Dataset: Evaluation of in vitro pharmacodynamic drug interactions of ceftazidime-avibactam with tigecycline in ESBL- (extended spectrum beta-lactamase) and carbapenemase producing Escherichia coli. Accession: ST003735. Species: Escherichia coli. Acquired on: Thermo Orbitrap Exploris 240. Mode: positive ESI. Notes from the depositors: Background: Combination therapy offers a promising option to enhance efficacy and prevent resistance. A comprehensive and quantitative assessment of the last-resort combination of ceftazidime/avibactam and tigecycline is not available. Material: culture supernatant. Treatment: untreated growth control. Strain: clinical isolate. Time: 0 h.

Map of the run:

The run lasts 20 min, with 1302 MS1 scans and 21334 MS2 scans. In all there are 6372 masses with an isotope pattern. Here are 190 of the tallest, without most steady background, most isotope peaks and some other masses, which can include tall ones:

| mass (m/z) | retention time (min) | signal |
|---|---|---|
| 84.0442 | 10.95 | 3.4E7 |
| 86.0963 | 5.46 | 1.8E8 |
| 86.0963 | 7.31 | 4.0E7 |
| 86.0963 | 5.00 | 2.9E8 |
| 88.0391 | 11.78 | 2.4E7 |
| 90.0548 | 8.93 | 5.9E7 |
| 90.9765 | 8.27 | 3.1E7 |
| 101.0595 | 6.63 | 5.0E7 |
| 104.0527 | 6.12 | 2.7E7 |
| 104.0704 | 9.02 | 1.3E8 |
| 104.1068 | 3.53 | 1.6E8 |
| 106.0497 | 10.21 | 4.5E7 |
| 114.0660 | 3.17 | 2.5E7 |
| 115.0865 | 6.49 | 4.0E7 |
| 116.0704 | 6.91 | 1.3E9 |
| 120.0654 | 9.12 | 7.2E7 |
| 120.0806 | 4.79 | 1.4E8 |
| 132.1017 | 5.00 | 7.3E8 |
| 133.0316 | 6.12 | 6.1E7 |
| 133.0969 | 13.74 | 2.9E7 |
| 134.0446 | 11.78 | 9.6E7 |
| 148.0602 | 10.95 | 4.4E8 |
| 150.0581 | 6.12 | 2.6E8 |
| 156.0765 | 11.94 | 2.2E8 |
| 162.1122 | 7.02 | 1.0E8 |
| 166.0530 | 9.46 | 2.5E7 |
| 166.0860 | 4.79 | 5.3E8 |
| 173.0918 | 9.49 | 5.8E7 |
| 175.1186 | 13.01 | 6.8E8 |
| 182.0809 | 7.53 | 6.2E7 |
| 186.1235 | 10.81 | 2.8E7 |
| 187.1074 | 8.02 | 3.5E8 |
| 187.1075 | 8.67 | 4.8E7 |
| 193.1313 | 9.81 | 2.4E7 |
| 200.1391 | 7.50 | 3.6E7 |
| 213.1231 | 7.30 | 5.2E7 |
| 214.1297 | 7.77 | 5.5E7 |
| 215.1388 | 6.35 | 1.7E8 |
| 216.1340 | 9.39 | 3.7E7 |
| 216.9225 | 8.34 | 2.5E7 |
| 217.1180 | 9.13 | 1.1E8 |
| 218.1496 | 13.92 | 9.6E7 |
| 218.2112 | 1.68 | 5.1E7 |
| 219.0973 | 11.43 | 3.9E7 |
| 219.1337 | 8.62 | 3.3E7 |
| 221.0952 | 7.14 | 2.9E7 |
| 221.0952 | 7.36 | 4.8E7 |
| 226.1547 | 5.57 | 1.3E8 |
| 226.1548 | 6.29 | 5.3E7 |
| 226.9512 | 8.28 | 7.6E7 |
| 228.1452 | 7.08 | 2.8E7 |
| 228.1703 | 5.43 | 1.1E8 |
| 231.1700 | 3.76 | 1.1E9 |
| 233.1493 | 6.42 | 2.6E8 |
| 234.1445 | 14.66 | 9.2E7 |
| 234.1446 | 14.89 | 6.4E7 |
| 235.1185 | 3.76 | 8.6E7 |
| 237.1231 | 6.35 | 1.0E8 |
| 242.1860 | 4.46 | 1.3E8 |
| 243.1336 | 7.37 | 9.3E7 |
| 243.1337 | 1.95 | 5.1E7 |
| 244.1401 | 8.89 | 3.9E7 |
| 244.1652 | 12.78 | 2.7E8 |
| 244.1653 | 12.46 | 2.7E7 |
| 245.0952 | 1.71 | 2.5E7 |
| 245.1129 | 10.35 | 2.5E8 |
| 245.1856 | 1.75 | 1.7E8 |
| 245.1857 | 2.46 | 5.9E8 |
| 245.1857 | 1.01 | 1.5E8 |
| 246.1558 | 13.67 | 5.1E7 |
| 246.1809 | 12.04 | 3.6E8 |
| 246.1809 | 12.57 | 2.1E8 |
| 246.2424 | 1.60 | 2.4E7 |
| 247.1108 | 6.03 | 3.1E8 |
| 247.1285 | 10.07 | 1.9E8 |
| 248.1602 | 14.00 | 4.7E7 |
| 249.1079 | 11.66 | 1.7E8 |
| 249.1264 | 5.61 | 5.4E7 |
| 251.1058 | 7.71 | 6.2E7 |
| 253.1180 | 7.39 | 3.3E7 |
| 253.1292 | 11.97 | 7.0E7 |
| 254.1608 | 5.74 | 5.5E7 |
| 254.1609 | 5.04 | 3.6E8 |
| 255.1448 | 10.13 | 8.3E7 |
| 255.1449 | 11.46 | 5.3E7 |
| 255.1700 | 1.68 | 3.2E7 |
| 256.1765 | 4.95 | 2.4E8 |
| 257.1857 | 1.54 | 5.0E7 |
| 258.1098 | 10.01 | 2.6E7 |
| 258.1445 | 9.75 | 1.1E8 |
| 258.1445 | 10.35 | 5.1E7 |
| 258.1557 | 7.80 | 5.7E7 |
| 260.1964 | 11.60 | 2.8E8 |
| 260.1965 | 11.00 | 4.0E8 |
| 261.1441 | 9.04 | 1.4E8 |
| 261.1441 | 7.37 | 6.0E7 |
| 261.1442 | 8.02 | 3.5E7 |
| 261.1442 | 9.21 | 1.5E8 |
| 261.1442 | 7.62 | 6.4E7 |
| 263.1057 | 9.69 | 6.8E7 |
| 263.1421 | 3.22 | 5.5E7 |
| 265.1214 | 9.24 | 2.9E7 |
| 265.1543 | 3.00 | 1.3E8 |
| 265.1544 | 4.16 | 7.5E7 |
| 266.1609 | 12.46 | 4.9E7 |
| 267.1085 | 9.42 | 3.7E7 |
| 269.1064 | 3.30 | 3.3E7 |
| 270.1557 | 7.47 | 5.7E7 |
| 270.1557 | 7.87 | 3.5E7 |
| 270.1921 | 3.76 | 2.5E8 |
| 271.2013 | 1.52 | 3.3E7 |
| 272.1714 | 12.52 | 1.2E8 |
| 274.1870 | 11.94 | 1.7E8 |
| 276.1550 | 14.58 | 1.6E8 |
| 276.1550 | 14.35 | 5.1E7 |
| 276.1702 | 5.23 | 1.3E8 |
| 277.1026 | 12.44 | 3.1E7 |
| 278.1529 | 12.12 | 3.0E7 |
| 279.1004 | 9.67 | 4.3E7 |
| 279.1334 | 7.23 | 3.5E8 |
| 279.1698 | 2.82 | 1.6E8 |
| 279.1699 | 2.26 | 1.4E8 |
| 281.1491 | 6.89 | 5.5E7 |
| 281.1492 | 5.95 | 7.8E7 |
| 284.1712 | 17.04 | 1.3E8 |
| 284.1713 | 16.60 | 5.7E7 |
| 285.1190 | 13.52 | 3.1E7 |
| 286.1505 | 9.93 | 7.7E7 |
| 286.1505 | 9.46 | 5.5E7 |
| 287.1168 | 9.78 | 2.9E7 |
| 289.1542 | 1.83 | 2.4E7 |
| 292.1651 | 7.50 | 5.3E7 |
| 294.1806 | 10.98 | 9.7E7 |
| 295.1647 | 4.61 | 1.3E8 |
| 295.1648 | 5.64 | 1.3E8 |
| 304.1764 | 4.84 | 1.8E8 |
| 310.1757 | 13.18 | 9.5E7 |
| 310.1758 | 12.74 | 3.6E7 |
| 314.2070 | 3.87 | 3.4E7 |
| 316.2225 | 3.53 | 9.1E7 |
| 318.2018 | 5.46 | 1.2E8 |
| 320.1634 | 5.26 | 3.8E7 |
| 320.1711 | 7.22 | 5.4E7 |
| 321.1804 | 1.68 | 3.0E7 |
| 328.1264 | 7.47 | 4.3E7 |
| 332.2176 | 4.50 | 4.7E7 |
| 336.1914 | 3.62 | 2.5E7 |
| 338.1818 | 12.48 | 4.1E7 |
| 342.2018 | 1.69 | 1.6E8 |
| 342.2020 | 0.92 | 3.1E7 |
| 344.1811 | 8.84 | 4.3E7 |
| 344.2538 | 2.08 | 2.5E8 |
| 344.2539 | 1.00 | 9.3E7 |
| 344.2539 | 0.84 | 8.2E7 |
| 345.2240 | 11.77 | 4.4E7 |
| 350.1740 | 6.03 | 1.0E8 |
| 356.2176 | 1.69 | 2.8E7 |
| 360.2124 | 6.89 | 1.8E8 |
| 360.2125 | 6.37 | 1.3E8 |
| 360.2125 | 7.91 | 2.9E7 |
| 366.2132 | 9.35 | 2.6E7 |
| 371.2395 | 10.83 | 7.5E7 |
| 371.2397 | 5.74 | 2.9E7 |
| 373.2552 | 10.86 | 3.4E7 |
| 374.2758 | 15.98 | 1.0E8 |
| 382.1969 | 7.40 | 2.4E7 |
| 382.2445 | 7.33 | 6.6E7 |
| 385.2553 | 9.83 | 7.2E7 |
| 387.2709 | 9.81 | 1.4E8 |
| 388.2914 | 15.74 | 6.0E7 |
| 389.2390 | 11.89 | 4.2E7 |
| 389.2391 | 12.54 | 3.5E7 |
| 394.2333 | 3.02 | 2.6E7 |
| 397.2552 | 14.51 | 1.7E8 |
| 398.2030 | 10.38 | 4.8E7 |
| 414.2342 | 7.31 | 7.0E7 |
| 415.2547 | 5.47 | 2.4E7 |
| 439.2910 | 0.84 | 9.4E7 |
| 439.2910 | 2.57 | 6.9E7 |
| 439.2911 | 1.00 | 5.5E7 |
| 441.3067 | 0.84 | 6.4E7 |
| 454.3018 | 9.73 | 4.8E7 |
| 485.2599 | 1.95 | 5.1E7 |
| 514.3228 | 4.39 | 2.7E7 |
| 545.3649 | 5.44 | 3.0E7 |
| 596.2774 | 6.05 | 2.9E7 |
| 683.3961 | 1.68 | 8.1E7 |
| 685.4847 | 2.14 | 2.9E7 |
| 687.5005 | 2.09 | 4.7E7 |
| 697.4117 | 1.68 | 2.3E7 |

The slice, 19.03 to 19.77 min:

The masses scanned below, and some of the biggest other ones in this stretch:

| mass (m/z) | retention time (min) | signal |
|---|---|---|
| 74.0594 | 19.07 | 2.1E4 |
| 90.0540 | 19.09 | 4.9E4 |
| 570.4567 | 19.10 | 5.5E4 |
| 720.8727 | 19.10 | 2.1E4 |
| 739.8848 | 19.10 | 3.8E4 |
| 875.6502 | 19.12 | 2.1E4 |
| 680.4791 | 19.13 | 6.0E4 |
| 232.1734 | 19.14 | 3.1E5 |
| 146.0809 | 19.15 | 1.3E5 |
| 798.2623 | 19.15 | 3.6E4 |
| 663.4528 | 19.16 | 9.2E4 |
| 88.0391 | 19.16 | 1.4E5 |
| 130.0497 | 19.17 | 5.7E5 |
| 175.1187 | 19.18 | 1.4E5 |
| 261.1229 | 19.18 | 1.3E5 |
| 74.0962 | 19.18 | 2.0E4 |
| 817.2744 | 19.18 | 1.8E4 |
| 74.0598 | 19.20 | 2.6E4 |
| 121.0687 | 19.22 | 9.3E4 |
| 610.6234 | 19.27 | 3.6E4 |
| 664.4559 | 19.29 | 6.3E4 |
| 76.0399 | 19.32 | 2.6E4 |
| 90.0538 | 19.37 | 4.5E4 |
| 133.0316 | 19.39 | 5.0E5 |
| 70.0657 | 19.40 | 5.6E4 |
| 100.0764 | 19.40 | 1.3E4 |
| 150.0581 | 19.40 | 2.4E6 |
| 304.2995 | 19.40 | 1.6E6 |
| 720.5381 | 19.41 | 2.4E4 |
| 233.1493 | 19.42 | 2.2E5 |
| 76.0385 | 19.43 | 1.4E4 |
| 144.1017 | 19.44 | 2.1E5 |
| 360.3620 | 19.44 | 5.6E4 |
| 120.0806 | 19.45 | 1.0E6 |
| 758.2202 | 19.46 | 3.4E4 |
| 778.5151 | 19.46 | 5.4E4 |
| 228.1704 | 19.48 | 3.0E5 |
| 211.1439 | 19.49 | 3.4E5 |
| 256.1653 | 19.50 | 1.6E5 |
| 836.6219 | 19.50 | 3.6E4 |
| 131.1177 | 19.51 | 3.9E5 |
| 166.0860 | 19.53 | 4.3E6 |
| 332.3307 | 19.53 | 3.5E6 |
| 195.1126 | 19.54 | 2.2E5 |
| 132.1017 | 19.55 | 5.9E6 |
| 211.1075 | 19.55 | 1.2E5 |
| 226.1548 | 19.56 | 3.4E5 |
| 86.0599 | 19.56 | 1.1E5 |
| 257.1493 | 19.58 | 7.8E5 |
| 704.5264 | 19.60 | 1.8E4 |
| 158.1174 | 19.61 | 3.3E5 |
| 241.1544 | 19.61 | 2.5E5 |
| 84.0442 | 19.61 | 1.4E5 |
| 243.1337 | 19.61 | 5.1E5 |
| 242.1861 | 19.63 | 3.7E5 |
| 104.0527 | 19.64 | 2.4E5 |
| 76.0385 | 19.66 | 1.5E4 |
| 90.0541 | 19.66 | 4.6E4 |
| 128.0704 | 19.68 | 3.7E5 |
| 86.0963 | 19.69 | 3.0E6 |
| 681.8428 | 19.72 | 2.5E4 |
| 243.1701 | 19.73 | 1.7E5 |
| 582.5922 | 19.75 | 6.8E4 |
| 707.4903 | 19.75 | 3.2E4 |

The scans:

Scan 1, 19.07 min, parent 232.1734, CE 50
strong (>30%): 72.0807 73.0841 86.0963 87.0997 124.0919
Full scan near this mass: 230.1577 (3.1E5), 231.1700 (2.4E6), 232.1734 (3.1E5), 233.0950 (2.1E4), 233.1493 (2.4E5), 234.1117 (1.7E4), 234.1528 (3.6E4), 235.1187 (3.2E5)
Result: The ion is C11H23N2O3+. What was isolated is the M+1 isotope of that ion.

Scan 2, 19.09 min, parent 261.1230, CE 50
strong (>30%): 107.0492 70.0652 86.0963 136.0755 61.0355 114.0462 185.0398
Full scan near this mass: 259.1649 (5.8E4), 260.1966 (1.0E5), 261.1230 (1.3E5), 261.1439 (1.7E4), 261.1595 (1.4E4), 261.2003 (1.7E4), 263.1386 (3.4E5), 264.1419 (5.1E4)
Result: [M+H]+ of C14H16N2O3; a weak lead is cyclo(tyrosyl-prolyl), O=C1NC(Cc2ccc(O)cc2)C(=O)N2CCCC12 or something close to it. Likely class: Carboxylic acids and derivatives.
Peak assignments:
136.0755 C8H10NO+
114.0462 C9H6+•
107.0492 C7H7O+
86.0963 C5H12N+
70.0652 C4H8N+

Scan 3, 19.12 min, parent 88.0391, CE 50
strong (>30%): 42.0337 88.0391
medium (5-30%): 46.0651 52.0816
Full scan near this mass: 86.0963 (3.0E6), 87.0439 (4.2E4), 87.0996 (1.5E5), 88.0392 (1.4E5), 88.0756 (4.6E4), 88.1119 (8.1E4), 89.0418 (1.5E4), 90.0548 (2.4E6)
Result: C3H6NO2+; most likely C3H5NO2 as [M+H]+. No structure assigned.
Structure candidates for C3H5NO2 [M+H]+, most likely first:
2-Oxazolidinone, O=C1NCCO1 (32%)
Dehydroalanine, C=C(N)C(=O)O (5%)
not listed (63%)
Peak assignments:
88.0391 C3H6NO2+ precursor
42.0337 C2H4N+ (loss of CH2O2)

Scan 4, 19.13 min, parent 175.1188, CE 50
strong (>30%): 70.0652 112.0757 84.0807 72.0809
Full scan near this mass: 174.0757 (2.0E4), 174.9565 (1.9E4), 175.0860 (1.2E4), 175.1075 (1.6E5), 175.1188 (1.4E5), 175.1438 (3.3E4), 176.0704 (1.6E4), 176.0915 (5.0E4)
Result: Likely Arginine, NC(N)=NCCCC(N)C(=O)O (C6H14N4O2, [M+H]+). Likely class: Carboxylic acids and derivatives. The spectrum may be mixed.
Structure candidates for C6H14N4O2 [M+H]+, most likely first:
Arginine, NC(N)=NCCCC(N)C(=O)O (74%)
not listed (26%)
Peak assignments:
84.0807 C5H10N+ (loss of CH5N3O2)
72.0809 C4H10N+
70.0652 C4H8N+

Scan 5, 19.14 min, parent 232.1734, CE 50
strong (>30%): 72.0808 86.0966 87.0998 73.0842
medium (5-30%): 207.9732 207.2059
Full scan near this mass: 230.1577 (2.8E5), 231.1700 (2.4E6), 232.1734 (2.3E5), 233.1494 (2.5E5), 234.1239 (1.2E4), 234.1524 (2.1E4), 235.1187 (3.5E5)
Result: [M+H]+ of C11H22N2O3; a weak lead is ValylIsoleucine, CCC(C)C(NC(=O)C(N)C(C)C)C(=O)O or something close to it. Likely class: Carboxylic acids and derivatives. What was isolated is the M+1 isotope of that ion.

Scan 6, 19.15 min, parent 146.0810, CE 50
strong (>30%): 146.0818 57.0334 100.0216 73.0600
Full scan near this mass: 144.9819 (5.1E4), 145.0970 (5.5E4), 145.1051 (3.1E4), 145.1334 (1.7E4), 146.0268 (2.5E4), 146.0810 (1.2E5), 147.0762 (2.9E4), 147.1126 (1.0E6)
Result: The ion is C6H12NO3+.

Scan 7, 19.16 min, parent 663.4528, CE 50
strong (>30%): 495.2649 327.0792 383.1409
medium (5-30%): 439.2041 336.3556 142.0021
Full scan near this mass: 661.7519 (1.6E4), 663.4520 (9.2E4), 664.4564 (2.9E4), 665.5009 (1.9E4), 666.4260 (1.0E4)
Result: [M+H]+ of C42H63O4P; a weak lead is Tris(2,4-di-tert-butylphenyl)phosphate, CC(C)(C)c1ccc(OP(=O)(Oc2ccc(C(C)(C)C)cc2C(C)(C)C)Oc2ccc(C(C)(C)C)cc2C(C)(C)C)c(C(C)(C)C)c1 or something close to it. Likely class: Organic phosphoric acids and derivatives. This scan alone may not settle the call.
Structure candidates for C42H63O4P [M+H]+, most likely first:
Tris(2,4-di-tert-butylphenyl)phosphate, CC(C)(C)c1ccc(OP(=O)(Oc2ccc(C(C)(C)C)cc2C(C)(C)C)Oc2ccc(C(C)(C)C)cc2C(C)(C)C)c(C(C)(C)C)c1 (26%)
tris[2-(2,4,4-trimethylpentan-2-yl)phenyl] phosphate, CC(C)(C)CC(C)(C)c1ccccc1OP(=O)(Oc1ccccc1C(C)(C)CC(C)(C)C)Oc1ccccc1C(C)(C)CC(C)(C)C (4%)
not listed (70%)
Peak assignments:
495.2649 C30H40O4P+
439.2041 C26H32O4P+
383.1409 C22H24O4P+

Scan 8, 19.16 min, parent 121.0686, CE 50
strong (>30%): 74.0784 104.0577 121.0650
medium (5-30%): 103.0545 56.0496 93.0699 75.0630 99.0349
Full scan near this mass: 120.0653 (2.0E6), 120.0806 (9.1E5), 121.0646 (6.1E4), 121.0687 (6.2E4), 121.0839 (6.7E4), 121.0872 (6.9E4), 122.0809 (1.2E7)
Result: The ion is C4H10NO3+. What was isolated is the M+1 isotope of that ion. The spectrum may be mixed.

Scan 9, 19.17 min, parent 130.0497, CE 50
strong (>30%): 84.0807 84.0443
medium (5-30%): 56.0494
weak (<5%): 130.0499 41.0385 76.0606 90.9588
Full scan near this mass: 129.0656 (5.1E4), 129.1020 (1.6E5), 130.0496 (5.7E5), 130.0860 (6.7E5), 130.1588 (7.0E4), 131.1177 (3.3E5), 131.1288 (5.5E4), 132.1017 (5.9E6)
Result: The ion is C5H8NO3+. Some main peaks are unassigned, so the spectrum may be mixed. The spectrum may be mixed.

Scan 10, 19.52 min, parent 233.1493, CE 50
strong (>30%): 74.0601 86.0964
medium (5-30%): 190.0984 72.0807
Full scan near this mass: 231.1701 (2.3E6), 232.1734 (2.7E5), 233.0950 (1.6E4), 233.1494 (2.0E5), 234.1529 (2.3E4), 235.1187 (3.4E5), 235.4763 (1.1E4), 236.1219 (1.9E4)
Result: C10H21N2O4+; most likely C10H20N2O4 as [M+H]+. No structure assigned. Likely class: Carboxylic acids and derivatives.
Structure candidates for C10H20N2O4 [M+H]+, most likely first:
Threonylleucine, CC(C)CC(NC(=O)C(N)C(C)O)C(=O)O (11%)
Thr-Ile, CCC(C)C(NC(=O)C(N)C(C)O)C(=O)O (5%)
not listed (84%)
Peak assignments:
86.0964 C5H12N+
74.0601 C3H8NO+
72.0807 C4H10N+

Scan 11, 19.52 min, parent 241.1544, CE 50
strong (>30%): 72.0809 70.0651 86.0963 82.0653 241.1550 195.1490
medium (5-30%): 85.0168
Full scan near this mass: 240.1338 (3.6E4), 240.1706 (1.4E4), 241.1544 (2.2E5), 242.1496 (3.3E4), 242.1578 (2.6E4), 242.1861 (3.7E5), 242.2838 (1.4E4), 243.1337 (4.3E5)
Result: The ion is C12H21N2O3+. Likely class: Carboxylic acids and derivatives.
Peak assignments:
241.1550 C12H21N2O3+ precursor
195.1490 C11H19N2O+ (loss of CH2O2)
86.0963 C5H12N+
82.0653 C5H8N+
72.0809 C4H10N+
70.0651 C4H8N+

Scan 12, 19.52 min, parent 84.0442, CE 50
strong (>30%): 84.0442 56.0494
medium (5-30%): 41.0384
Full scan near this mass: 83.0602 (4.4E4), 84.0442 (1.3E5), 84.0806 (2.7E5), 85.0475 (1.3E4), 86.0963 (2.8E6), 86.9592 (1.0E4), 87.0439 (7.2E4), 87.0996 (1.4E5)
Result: The ion is C4H6NO+. Possibly formed in the source.
Peak assignments:
84.0442 C4H6NO+ precursor
56.0494 C3H6N+ (loss of CO)
41.0384 C3H5+ (loss of HNCO)

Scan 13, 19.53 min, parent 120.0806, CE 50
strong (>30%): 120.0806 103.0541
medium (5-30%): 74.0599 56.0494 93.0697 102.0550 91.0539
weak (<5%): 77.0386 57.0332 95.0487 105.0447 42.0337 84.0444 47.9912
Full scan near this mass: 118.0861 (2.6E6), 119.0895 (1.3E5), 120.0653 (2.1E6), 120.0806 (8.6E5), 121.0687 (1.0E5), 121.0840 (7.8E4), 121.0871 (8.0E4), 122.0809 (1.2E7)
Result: The ion is C8H10N+. Possibly formed in the source.
Peak assignments:
120.0806 C8H10N+ precursor
103.0541 C8H7+ (loss of NH3)
93.0697 C7H9+ (loss of HCN)
91.0539 C7H7+ (loss of CH3N)
77.0386 C6H5+ (loss of C2H5N)
56.0494 C3H6N+ (loss of C5H4)

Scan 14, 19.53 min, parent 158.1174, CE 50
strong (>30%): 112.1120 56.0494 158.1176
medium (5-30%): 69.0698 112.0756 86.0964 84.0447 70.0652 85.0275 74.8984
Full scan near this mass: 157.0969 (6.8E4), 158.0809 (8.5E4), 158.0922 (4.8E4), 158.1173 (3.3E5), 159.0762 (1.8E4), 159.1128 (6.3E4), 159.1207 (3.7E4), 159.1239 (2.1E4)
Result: C8H16NO2+; most likely C8H15NO2 as [M+H]+. No structure assigned. Likely class: Carboxylic acids and derivatives.
Structure candidates for C8H15NO2 [M+H]+, most likely first:
2-(ethenylamino)-4-methylpentanoic acid, C=CNC(CC(C)C)C(=O)O (18%)
2-methyl-4-(2-methylpropyl)-1,3-oxazolidin-5-one, CC(C)CC1NC(C)OC1=O (9%)
2-(pentylideneamino)propanoic acid, CCCCC=NC(C)C(=O)O (6%)
C=CNC(C(=O)O)C(C)CC (in silico) (5%)
not listed (62%)
Peak assignments:
158.1176 C8H16NO2+ precursor
112.1120 C7H14N+ (loss of CH2O2)
112.0756 C6H10NO+ (loss of C2H6O)
86.0964 C5H12N+ (loss of C3H4O2)
85.0275 C4H5O2+ (loss of C4H11N)
84.0447 C4H6NO+ (loss of C4H10O)
70.0652 C4H8N+ (loss of C4H8O2)
69.0698 C5H9+ (loss of C3H7NO2)
56.0494 C3H6N+

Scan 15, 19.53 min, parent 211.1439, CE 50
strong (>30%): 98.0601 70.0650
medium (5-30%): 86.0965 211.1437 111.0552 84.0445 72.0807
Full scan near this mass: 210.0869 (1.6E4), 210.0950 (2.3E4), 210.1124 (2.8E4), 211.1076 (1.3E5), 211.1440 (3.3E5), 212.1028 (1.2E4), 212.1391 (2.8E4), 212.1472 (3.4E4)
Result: The ion is C11H19N2O2+. Likely class: Carboxylic acids and derivatives.
Peak assignments:
211.1437 C11H19N2O2+ precursor
111.0552 C5H7N2O+
98.0601 C5H8NO+
86.0965 C5H12N+
84.0445 C4H6NO+
72.0807 C4H10N+
70.0650 C4H8N+

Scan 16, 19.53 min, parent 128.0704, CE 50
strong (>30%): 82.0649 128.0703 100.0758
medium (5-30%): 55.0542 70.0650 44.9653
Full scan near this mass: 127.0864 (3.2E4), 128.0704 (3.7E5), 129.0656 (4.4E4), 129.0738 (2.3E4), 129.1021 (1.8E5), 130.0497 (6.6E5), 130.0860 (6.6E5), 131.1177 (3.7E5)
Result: The ion is C6H10NO2+.
Structure candidates, most likely first:
O=C(O)C1=NCCCC1 as [M+H]+ (31%)
Isoguvacine, O=C(O)C1=CCNCC1 as [M+H]+ (7%)
O=C(O)C1CCC(O)CN1 as [M+H-H2O]+ (4%)
4-Methylene-proline, C=C1CNC(C(=O)O)C1 as [M+H]+ (4%)
not listed (54%)
Peak assignments:
128.0703 C6H10NO2+ precursor
100.0758 C5H10NO+ (loss of CO)
82.0649 C5H8N+ (loss of CH2O2)
70.0650 C4H8N+ (loss of C2H2O2)
55.0542 C4H7+ (loss of C2H3NO2)

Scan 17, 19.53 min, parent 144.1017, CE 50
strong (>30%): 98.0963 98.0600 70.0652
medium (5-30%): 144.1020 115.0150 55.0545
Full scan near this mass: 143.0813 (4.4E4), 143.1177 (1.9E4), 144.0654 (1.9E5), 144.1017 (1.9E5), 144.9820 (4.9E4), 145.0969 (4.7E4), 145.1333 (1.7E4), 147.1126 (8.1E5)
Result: The ion is C7H14NO2+. Likely class: Carboxylic acids and derivatives.
Peak assignments:
144.1020 C7H14NO2+ precursor
98.0963 C6H12N+ (loss of CH2O2)
98.0600 C5H8NO+ (loss of C2H6O)
70.0652 C4H8N+ (loss of C3H6O2)
55.0545 C4H7+ (loss of C3H7NO2)

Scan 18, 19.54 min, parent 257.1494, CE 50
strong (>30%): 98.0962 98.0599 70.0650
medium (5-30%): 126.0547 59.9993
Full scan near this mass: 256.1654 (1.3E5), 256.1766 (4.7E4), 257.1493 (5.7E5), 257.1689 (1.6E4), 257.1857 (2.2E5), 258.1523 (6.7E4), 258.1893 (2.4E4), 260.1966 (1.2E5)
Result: C12H21N2O4+; most likely C12H20N2O4 as [M+H]+. No structure assigned. Likely class: Carboxylic acids and derivatives.
Structure candidates for C12H20N2O4 [M+H]+, most likely first:
CCC(C)C(NC(=O)CN1CCCC1=O)C(=O)O (10%)
CC(C)CC(NC(=O)C1CCCN1C=O)C(=O)O (in silico) (6%)
CCC(C)C(NC(=O)C1CCCN1C=O)C(=O)O (in silico) (5%)
CC(C)CC(NC(=O)CN1CCCC1=O)C(=O)O (3%)
not listed (76%)
Peak assignments:
126.0547 C6H8NO2+
98.0962 C6H12N+
98.0599 C5H8NO+
70.0650 C4H8N+

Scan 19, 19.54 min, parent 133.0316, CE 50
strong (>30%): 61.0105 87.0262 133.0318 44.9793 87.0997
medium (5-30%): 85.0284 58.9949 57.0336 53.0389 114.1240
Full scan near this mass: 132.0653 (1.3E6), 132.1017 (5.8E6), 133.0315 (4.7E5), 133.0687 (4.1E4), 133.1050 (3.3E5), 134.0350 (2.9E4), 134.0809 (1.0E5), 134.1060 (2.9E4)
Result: The ion is C5H9O2S+.
Peak assignments:
133.0318 C5H9O2S+ precursor
87.0262 C4H7S+ (loss of CH2O2)
85.0284 C4H5O2+ (loss of CH4S)
61.0105 C2H5S+ (loss of C3H4O2)
58.9949 C2H3S+ (loss of C3H6O2)
57.0336 C3H5O+ (loss of C2H4OS)
53.0389 C4H5+ (loss of CH4O2S)
44.9793 CHS+ (loss of C4H8O2)

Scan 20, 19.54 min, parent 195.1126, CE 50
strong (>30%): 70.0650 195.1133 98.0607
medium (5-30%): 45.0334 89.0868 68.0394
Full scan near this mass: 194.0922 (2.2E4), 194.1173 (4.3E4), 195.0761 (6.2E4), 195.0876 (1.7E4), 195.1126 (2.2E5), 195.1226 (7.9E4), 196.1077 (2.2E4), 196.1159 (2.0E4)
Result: C10H15N2O2+; most likely C10H14N2O2 as [M+H]+. No structure assigned.
Structure candidates for C10H14N2O2 [M+H]+, most likely first:
O=C1C2CCCN2C(=O)C2CCCN12 (26%)
not listed (74%)
Peak assignments:
195.1133 C10H15N2O2+ precursor
98.0607 C5H8NO+ (loss of C5H7NO)
70.0650 C4H8N+
45.0334 C2H5O+

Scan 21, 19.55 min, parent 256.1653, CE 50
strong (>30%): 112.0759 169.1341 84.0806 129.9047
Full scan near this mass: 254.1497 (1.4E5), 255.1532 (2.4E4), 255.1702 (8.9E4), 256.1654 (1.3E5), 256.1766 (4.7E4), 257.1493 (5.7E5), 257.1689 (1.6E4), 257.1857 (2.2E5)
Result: The ion is C12H22N3O3+.
Structure candidates for C12H21N3O3 [M+H]+, most likely first:
Pyrrolysine, CC1CC=NC1C(=O)NCCCCC(N)C(=O)O (20%)
COC(=O)C1CNCCN1C(=O)C1CCNCC1 (3%)
not listed (77%)
Peak assignments:
169.1341 C9H17N2O+ (loss of C3H5NO2)
112.0759 C6H10NO+
84.0806 C5H10N+

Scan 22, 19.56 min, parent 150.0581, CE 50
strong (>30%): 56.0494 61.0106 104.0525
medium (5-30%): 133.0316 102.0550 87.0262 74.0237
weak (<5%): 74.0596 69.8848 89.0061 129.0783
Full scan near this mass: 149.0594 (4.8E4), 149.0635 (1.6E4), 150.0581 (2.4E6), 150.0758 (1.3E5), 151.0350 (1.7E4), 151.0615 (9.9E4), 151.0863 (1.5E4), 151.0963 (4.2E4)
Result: [M+H]+, C5H11NO2S, CSCCC(N)C(=O)O, Methionine [level 2]. Class: Organic acids and derivatives / Carboxylic acids and derivatives.
Peak assignments:
133.0316 C5H9O2S+ (loss of NH3)
104.0525 C4H10NS+ (loss of CH2O2)
102.0550 C4H8NO2+ (loss of CH4S)
87.0262 C4H7S+ (loss of CH5NO2)
74.0596 C3H8NO+ (loss of C2H4OS)
74.0237 C2H4NO2+ (loss of C3H8S)
61.0106 C2H5S+ (loss of C3H7NO2)
56.0494 C3H6N+ (loss of C2H6O2S)

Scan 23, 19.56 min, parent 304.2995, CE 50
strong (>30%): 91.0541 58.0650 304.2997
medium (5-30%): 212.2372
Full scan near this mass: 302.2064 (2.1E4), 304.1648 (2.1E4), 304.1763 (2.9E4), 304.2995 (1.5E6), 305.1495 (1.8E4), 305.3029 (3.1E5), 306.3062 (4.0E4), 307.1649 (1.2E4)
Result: [M]+ of C21H38N: Benzododecinium, CCCCCCCCCCCC[N+](C)(C)Cc1ccccc1, or an isomer much like it. Likely class: Benzene and substituted derivatives.
Peak assignments:
304.2997 C21H38N+ precursor
212.2372 C14H30N+ (loss of C7H8)
91.0541 C7H7+
58.0650 C3H8N+

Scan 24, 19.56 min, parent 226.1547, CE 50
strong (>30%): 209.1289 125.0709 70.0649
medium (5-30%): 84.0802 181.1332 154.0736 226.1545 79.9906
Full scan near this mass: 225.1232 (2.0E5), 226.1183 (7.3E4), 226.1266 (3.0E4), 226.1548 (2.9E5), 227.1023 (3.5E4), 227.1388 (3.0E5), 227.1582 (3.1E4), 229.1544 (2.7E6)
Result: C11H20N3O2+; most likely C11H19N3O2 as [M+H]+. No structure assigned. Likely class: Carboxylic acids and derivatives.
Peak assignments:
226.1545 C11H20N3O2+ precursor
209.1289 C11H17N2O2+ (loss of NH3)
181.1332 C10H17N2O+ (loss of CH3NO)
154.0736 C7H10N2O2+•
125.0709 C6H9N2O+
84.0802 C5H10N+
70.0649 C4H8N+

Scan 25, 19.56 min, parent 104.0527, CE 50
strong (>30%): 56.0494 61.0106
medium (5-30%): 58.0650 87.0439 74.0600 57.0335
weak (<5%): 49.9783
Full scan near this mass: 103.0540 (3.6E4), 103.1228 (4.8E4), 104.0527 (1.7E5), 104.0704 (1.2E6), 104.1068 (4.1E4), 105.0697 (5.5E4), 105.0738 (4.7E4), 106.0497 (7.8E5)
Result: The ion is C4H10NS+. Possibly formed in the source.
Peak assignments:
61.0106 C2H5S+ (loss of C2H5N)
58.0650 C3H8N+ (loss of CH2S)
56.0494 C3H6N+ (loss of CH4S)

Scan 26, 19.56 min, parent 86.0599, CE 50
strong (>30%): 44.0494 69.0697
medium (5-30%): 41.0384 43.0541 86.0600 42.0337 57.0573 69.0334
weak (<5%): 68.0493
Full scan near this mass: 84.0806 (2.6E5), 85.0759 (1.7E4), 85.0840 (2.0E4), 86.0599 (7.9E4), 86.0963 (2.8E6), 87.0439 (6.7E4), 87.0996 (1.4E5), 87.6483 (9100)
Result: C4H8NO+; most likely C4H7NO as [M+H]+. No structure assigned.
Structure candidates for C4H7NO [M+H]+, most likely first:
pyrrolidin-3-one, O=C1CCNC1 (10%)
2-methylazetidin-3-one, CC1NCC1=O (3%)
not listed (87%)
Peak assignments:
86.0600 C4H8NO+ precursor
69.0334 C4H5O+ (loss of NH3)
44.0494 C2H6N+ (loss of C2H2O)
43.0541 C3H7+ (loss of HNCO)
42.0337 C2H4N+ (loss of C2H4O)
41.0384 C3H5+ (loss of CH3NO)

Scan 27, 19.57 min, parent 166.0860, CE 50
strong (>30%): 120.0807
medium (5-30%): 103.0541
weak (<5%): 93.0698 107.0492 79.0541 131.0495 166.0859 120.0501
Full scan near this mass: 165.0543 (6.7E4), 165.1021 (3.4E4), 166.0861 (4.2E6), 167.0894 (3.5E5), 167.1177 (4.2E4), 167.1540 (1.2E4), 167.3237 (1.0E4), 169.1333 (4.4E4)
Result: Phenylalanine, C9H11NO2, [M+H]+, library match (level 2). SMILES NC(Cc1ccccc1)C(=O)O. Compound class: Organic acids and derivatives / Carboxylic acids and derivatives.
Peak assignments:
166.0859 C9H12NO2+ precursor
131.0495 C9H7O+ (loss of H2O + NH3)
120.0807 C8H10N+ (loss of CH2O2)
107.0492 C7H7O+ (loss of C2H5NO)
103.0541 C8H7+ (loss of CH5NO2)
93.0698 C7H9+ (loss of C2H3NO2)
79.0541 C6H7+ (loss of C3H5NO2)

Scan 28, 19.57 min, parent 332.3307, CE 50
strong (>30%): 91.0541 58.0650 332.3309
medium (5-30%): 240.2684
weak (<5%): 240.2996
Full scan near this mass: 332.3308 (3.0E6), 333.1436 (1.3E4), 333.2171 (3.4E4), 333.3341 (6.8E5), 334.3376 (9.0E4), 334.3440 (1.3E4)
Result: [M]+ of C23H42N: Benzyl-dimethyl-tetradecylammonium, CCCCCCCCCCCCCC[N+](C)(C)Cc1ccccc1, or an isomer much like it. Likely class: Benzene and substituted derivatives.
Peak assignments:
332.3309 C23H42N+ precursor
240.2684 C16H34N+ (loss of C7H8)
91.0541 C7H7+
58.0650 C3H8N+

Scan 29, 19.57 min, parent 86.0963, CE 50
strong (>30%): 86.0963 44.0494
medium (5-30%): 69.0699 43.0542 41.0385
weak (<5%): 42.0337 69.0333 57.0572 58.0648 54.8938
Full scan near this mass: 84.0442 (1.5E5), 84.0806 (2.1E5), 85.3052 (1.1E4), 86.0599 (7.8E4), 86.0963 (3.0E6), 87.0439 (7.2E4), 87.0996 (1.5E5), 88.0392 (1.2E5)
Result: The ion is C5H12N+.
Peak assignments:
86.0963 C5H12N+ precursor
69.0699 C5H9+ (loss of NH3)
44.0494 C2H6N+ (loss of C3H6)
43.0542 C3H7+ (loss of C2H5N)
42.0337 C2H4N+ (loss of C3H8)
41.0385 C3H5+ (loss of C2H7N)

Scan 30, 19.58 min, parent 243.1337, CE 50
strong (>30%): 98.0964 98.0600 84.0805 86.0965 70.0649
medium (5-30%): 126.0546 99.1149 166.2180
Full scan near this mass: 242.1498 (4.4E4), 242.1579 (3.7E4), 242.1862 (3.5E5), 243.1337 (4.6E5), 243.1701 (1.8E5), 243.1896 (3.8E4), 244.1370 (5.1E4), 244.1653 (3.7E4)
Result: The ion is C11H19N2O4+.
Peak assignments:
126.0546 C6H8NO2+
98.0964 C6H12N+
98.0600 C5H8NO+
86.0965 C5H12N+
84.0805 C5H10N+
70.0649 C4H8N+

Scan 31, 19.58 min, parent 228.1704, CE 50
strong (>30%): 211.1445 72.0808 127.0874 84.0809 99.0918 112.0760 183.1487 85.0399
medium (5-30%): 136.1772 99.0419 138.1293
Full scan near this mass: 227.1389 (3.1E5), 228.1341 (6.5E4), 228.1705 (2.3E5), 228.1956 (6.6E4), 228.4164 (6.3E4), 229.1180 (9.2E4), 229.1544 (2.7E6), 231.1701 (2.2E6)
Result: The ion is C11H22N3O2+. Likely class: Carboxylic acids and derivatives.
Structure candidates for C11H21N3O2 [M+H]+, most likely first:
3-(4-aminobutyl)-6-propan-2-ylpiperazine-2,5-dione, CC(C)C1NC(=O)C(CCCCN)NC1=O (in silico) (10%)
not listed (90%)
Peak assignments:
211.1445 C11H19N2O2+ (loss of NH3)
183.1487 C10H19N2O+ (loss of CH3NO)
127.0874 C6H11N2O+
112.0760 C6H10NO+
99.0918 C5H11N2+
85.0399 C3H5N2O+
84.0809 C5H10N+
72.0808 C4H10N+

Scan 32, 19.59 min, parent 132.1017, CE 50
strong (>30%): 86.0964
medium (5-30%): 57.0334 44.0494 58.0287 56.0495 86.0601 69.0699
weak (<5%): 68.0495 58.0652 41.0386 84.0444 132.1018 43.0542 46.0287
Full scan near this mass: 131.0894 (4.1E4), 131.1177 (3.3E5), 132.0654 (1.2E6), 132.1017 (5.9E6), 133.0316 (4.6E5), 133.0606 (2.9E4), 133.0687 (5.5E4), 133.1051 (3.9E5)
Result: [M+H]+ of C6H13NO2. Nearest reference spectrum Leucine, CC(C)CC(N)C(=O)O; the fit is partial, so an isomer is as likely. Compound class: Carboxylic acids and derivatives.
Peak assignments:
132.1018 C6H14NO2+ precursor
86.0964 C5H12N+ (loss of CH2O2)
69.0699 C5H9+ (loss of CH5NO2)
44.0494 C2H6N+ (loss of C4H8O2)
43.0542 C3H7+ (loss of C3H7NO2)
41.0386 C3H5+ (loss of C3H9NO2)

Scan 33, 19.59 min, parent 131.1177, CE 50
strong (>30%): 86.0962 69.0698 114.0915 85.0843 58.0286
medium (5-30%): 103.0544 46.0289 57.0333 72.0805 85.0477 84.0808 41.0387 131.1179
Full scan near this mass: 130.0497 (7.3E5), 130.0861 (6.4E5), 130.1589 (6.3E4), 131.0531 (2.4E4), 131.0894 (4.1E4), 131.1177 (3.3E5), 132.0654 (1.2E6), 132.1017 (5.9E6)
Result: C6H15N2O+; most likely C6H14N2O as [M+H]+. No structure assigned. Likely class: Carboxylic acids and derivatives.
Structure candidates for C6H14N2O [M+H]+, most likely first:
N-(5-aminopentyl)formamide, NCCCCCNC=O (45%)
not listed (55%)
Peak assignments:
131.1179 C6H15N2O+ precursor
114.0915 C6H12NO+ (loss of NH3)
86.0962 C5H12N+ (loss of CH3NO)
84.0808 C5H10N+ (loss of CH5NO)
72.0805 C4H10N+ (loss of C2H5NO)
69.0698 C5H9+ (loss of CH6N2O)
58.0286 C2H4NO+ (loss of C4H11N)
57.0333 C3H5O+ (loss of C3H10N2)
46.0289 CH4NO+ (loss of C5H11N)
41.0387 C3H5+ (loss of C3H10N2O)

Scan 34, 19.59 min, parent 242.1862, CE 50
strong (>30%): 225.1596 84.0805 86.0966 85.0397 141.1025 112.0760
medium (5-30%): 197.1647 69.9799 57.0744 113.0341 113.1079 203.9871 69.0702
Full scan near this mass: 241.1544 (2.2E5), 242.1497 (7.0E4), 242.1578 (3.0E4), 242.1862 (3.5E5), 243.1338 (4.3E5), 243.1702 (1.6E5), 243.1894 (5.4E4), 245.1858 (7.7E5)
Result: The ion is C12H24N3O2+.
Peak assignments:
225.1596 C12H21N2O2+ (loss of NH3)
197.1647 C11H21N2O+ (loss of CH3NO)
141.1025 C7H13N2O+
113.1079 C6H13N2+
113.0341 C4H5N2O2+
112.0760 C6H10NO+
86.0966 C5H12N+
85.0397 C3H5N2O+
84.0805 C5H10N+
69.0702 C5H9+

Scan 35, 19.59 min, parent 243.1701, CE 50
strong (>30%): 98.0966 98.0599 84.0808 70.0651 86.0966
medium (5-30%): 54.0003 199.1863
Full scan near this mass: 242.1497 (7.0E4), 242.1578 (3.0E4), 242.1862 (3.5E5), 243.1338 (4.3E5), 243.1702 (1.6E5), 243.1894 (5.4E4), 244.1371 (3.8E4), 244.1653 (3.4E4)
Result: The ion is C12H23N2O3+.
Peak assignments:
98.0966 C6H12N+
98.0599 C5H8NO+
86.0966 C5H12N+
84.0808 C5H10N+
70.0651 C4H8N+

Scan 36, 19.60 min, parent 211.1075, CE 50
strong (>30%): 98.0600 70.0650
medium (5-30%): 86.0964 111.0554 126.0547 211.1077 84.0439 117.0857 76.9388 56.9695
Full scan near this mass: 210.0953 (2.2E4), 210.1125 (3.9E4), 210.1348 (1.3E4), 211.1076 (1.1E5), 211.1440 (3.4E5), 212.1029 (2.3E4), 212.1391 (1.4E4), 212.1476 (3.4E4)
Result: The ion is C10H15N2O3+.
Structure candidates for C10H14N2O3 [M+H]+, most likely first:
Cyclic-Pro-hyp, O=C1C2CC(O)CN2C(=O)C2CCCN12 (10%)
not listed (90%)
Peak assignments:
211.1077 C10H15N2O3+ precursor
126.0547 C6H8NO2+ (loss of C4H7NO)
111.0554 C5H7N2O+
98.0600 C5H8NO+
86.0964 C5H12N+
84.0439 C4H6NO+
70.0650 C4H8N+

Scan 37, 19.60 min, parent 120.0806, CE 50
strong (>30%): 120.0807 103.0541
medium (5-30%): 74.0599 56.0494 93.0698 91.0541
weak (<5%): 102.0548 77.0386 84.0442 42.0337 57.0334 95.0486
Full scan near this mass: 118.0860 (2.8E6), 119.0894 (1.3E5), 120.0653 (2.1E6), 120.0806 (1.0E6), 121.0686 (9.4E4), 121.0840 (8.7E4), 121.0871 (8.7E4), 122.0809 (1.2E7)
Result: The ion is C8H10N+. Possibly formed in the source.
Peak assignments:
120.0807 C8H10N+ precursor
103.0541 C8H7+ (loss of NH3)
93.0698 C7H9+ (loss of HCN)
91.0541 C7H7+ (loss of CH3N)
77.0386 C6H5+ (loss of C2H5N)
56.0494 C3H6N+ (loss of C5H4)
42.0337 C2H4N+ (loss of C6H6)

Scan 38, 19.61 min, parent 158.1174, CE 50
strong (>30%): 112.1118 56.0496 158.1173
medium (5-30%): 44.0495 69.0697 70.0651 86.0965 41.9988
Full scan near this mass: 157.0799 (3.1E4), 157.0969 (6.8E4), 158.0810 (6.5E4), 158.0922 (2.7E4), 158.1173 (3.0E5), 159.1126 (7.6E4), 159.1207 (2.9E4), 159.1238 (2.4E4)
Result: C8H16NO2+; most likely C8H15NO2 as [M+H]+. No structure assigned. Likely class: Carboxylic acids and derivatives.
Structure candidates for C8H15NO2 [M+H]+, most likely first:
2-(ethenylamino)-4-methylpentanoic acid, C=CNC(CC(C)C)C(=O)O (19%)
2-methyl-4-(2-methylpropyl)-1,3-oxazolidin-5-one, CC(C)CC1NC(C)OC1=O (9%)
2-(pentylideneamino)propanoic acid, CCCCC=NC(C)C(=O)O (6%)
C=CNC(C(=O)O)C(C)CC (in silico) (5%)
not listed (61%)
Peak assignments:
158.1173 C8H16NO2+ precursor
112.1118 C7H14N+ (loss of CH2O2)
86.0965 C5H12N+ (loss of C3H4O2)
70.0651 C4H8N+ (loss of C4H8O2)
69.0697 C5H9+ (loss of C3H7NO2)
56.0496 C3H6N+
44.0495 C2H6N+

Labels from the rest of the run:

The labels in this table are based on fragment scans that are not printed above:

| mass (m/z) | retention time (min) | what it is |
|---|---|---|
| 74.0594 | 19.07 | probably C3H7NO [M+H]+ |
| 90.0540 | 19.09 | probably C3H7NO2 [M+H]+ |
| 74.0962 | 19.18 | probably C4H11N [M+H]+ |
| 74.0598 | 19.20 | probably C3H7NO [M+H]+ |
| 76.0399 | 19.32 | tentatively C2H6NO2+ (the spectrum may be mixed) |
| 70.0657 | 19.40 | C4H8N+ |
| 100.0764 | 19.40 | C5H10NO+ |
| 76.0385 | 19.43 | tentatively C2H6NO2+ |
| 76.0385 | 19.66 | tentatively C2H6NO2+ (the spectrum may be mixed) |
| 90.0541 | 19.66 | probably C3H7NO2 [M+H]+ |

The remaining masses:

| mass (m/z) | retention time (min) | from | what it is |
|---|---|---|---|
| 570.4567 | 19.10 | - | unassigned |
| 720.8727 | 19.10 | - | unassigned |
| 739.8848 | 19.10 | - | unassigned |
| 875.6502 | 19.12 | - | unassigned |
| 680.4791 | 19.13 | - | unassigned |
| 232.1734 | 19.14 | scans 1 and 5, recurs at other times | perhaps an isotope peak of C11H23N2O3+ (perhaps background, or a peak's tail) |
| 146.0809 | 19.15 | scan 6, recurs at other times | probably C6H12NO3+ (perhaps background, or a peak's tail) |
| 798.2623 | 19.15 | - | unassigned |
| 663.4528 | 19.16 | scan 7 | tentatively Tris(2,4-di-tert-butylphenyl)phosphate or an isomer, C42H63O4P [M+H]+, usually a lab contaminant |
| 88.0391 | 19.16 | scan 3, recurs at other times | probably C3H5NO2 [M+H]+ (perhaps background, or a peak's tail) |
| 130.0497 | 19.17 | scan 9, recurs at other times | probably C5H8NO3+ (the spectrum may be mixed) (perhaps background, or a peak's tail) |
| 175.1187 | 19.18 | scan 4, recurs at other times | likely Arginine, C6H14N4O2 [M+H]+ (the spectrum may be mixed) (perhaps background, or a peak's tail) |
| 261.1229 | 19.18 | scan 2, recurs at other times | tentatively cyclo(tyrosyl-prolyl) or an isomer, C14H16N2O3 [M+H]+ (perhaps background, or a peak's tail) |
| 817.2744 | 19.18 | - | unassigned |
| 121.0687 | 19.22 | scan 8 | perhaps an isotope peak of C4H10NO3+ |
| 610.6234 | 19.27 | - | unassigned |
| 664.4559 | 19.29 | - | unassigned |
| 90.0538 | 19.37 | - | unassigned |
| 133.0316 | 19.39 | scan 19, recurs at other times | C5H9O2S+ (perhaps background, or a peak's tail) |
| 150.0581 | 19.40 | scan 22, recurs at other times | putatively Methionine, C5H11NO2S [M+H]+ (perhaps background, or a peak's tail) |
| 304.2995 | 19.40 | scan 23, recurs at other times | Benzododecinium or an isomer, C21H38N [M]+, usually a lab contaminant (perhaps background, or a peak's tail) |
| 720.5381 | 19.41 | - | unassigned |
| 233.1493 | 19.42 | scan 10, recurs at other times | probably C10H20N2O4 [M+H]+ (perhaps background, or a peak's tail) |
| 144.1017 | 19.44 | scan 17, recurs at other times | C7H14NO2+ (perhaps background, or a peak's tail) |
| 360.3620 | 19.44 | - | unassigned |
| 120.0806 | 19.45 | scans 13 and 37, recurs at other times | C8H10N+ (perhaps background, or a peak's tail) |
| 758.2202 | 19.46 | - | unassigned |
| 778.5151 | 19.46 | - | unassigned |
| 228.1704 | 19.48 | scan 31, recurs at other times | C11H22N3O2+ (perhaps background, or a peak's tail) |
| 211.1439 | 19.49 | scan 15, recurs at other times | C11H19N2O2+ (perhaps background, or a peak's tail) |
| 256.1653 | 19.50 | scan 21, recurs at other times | C12H22N3O3+ (perhaps background, or a peak's tail) |
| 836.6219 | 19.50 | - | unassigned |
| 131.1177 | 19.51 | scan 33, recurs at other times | probably C6H14N2O [M+H]+ (perhaps background, or a peak's tail) |
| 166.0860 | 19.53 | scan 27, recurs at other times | putatively Phenylalanine, C9H11NO2 [M+H]+ (perhaps background, or a peak's tail) |
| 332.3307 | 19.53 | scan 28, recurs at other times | Benzyl-dimethyl-tetradecylammonium or an isomer, C23H42N [M]+, usually a lab contaminant (perhaps background, or a peak's tail) |
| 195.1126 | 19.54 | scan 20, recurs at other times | probably C10H14N2O2 [M+H]+ (perhaps background, or a peak's tail) |
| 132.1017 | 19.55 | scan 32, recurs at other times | tentatively Leucine or an isomer, C6H13NO2 [M+H]+ (perhaps background, or a peak's tail) |
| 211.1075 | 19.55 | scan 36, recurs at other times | C10H15N2O3+ (perhaps background, or a peak's tail) |
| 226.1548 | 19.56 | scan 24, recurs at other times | probably C11H19N3O2 [M+H]+ (perhaps background, or a peak's tail) |
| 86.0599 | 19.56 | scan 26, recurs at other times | probably C4H7NO [M+H]+ (perhaps background, or a peak's tail) |
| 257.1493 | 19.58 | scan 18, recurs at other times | probably C12H20N2O4 [M+H]+ (perhaps background, or a peak's tail) |
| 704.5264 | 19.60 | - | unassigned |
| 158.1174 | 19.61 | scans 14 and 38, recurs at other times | probably C8H15NO2 [M+H]+ (perhaps background, or a peak's tail) |
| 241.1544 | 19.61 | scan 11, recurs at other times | C12H21N2O3+ (perhaps background, or a peak's tail) |
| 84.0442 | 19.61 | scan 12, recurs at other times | C4H6NO+ (perhaps background, or a peak's tail) |
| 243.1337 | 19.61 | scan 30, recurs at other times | C11H19N2O4+ (perhaps background, or a peak's tail) |
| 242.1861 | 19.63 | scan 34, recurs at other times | C12H24N3O2+ (perhaps background, or a peak's tail) |
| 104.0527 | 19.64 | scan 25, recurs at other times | C4H10NS+ (perhaps background, or a peak's tail) |
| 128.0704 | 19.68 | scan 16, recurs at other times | C6H10NO2+ (perhaps background, or a peak's tail) |
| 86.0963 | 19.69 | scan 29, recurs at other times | C5H12N+ (perhaps background, or a peak's tail) |
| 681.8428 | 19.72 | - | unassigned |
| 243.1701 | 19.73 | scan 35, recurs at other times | C12H23N2O3+ (perhaps background, or a peak's tail) |
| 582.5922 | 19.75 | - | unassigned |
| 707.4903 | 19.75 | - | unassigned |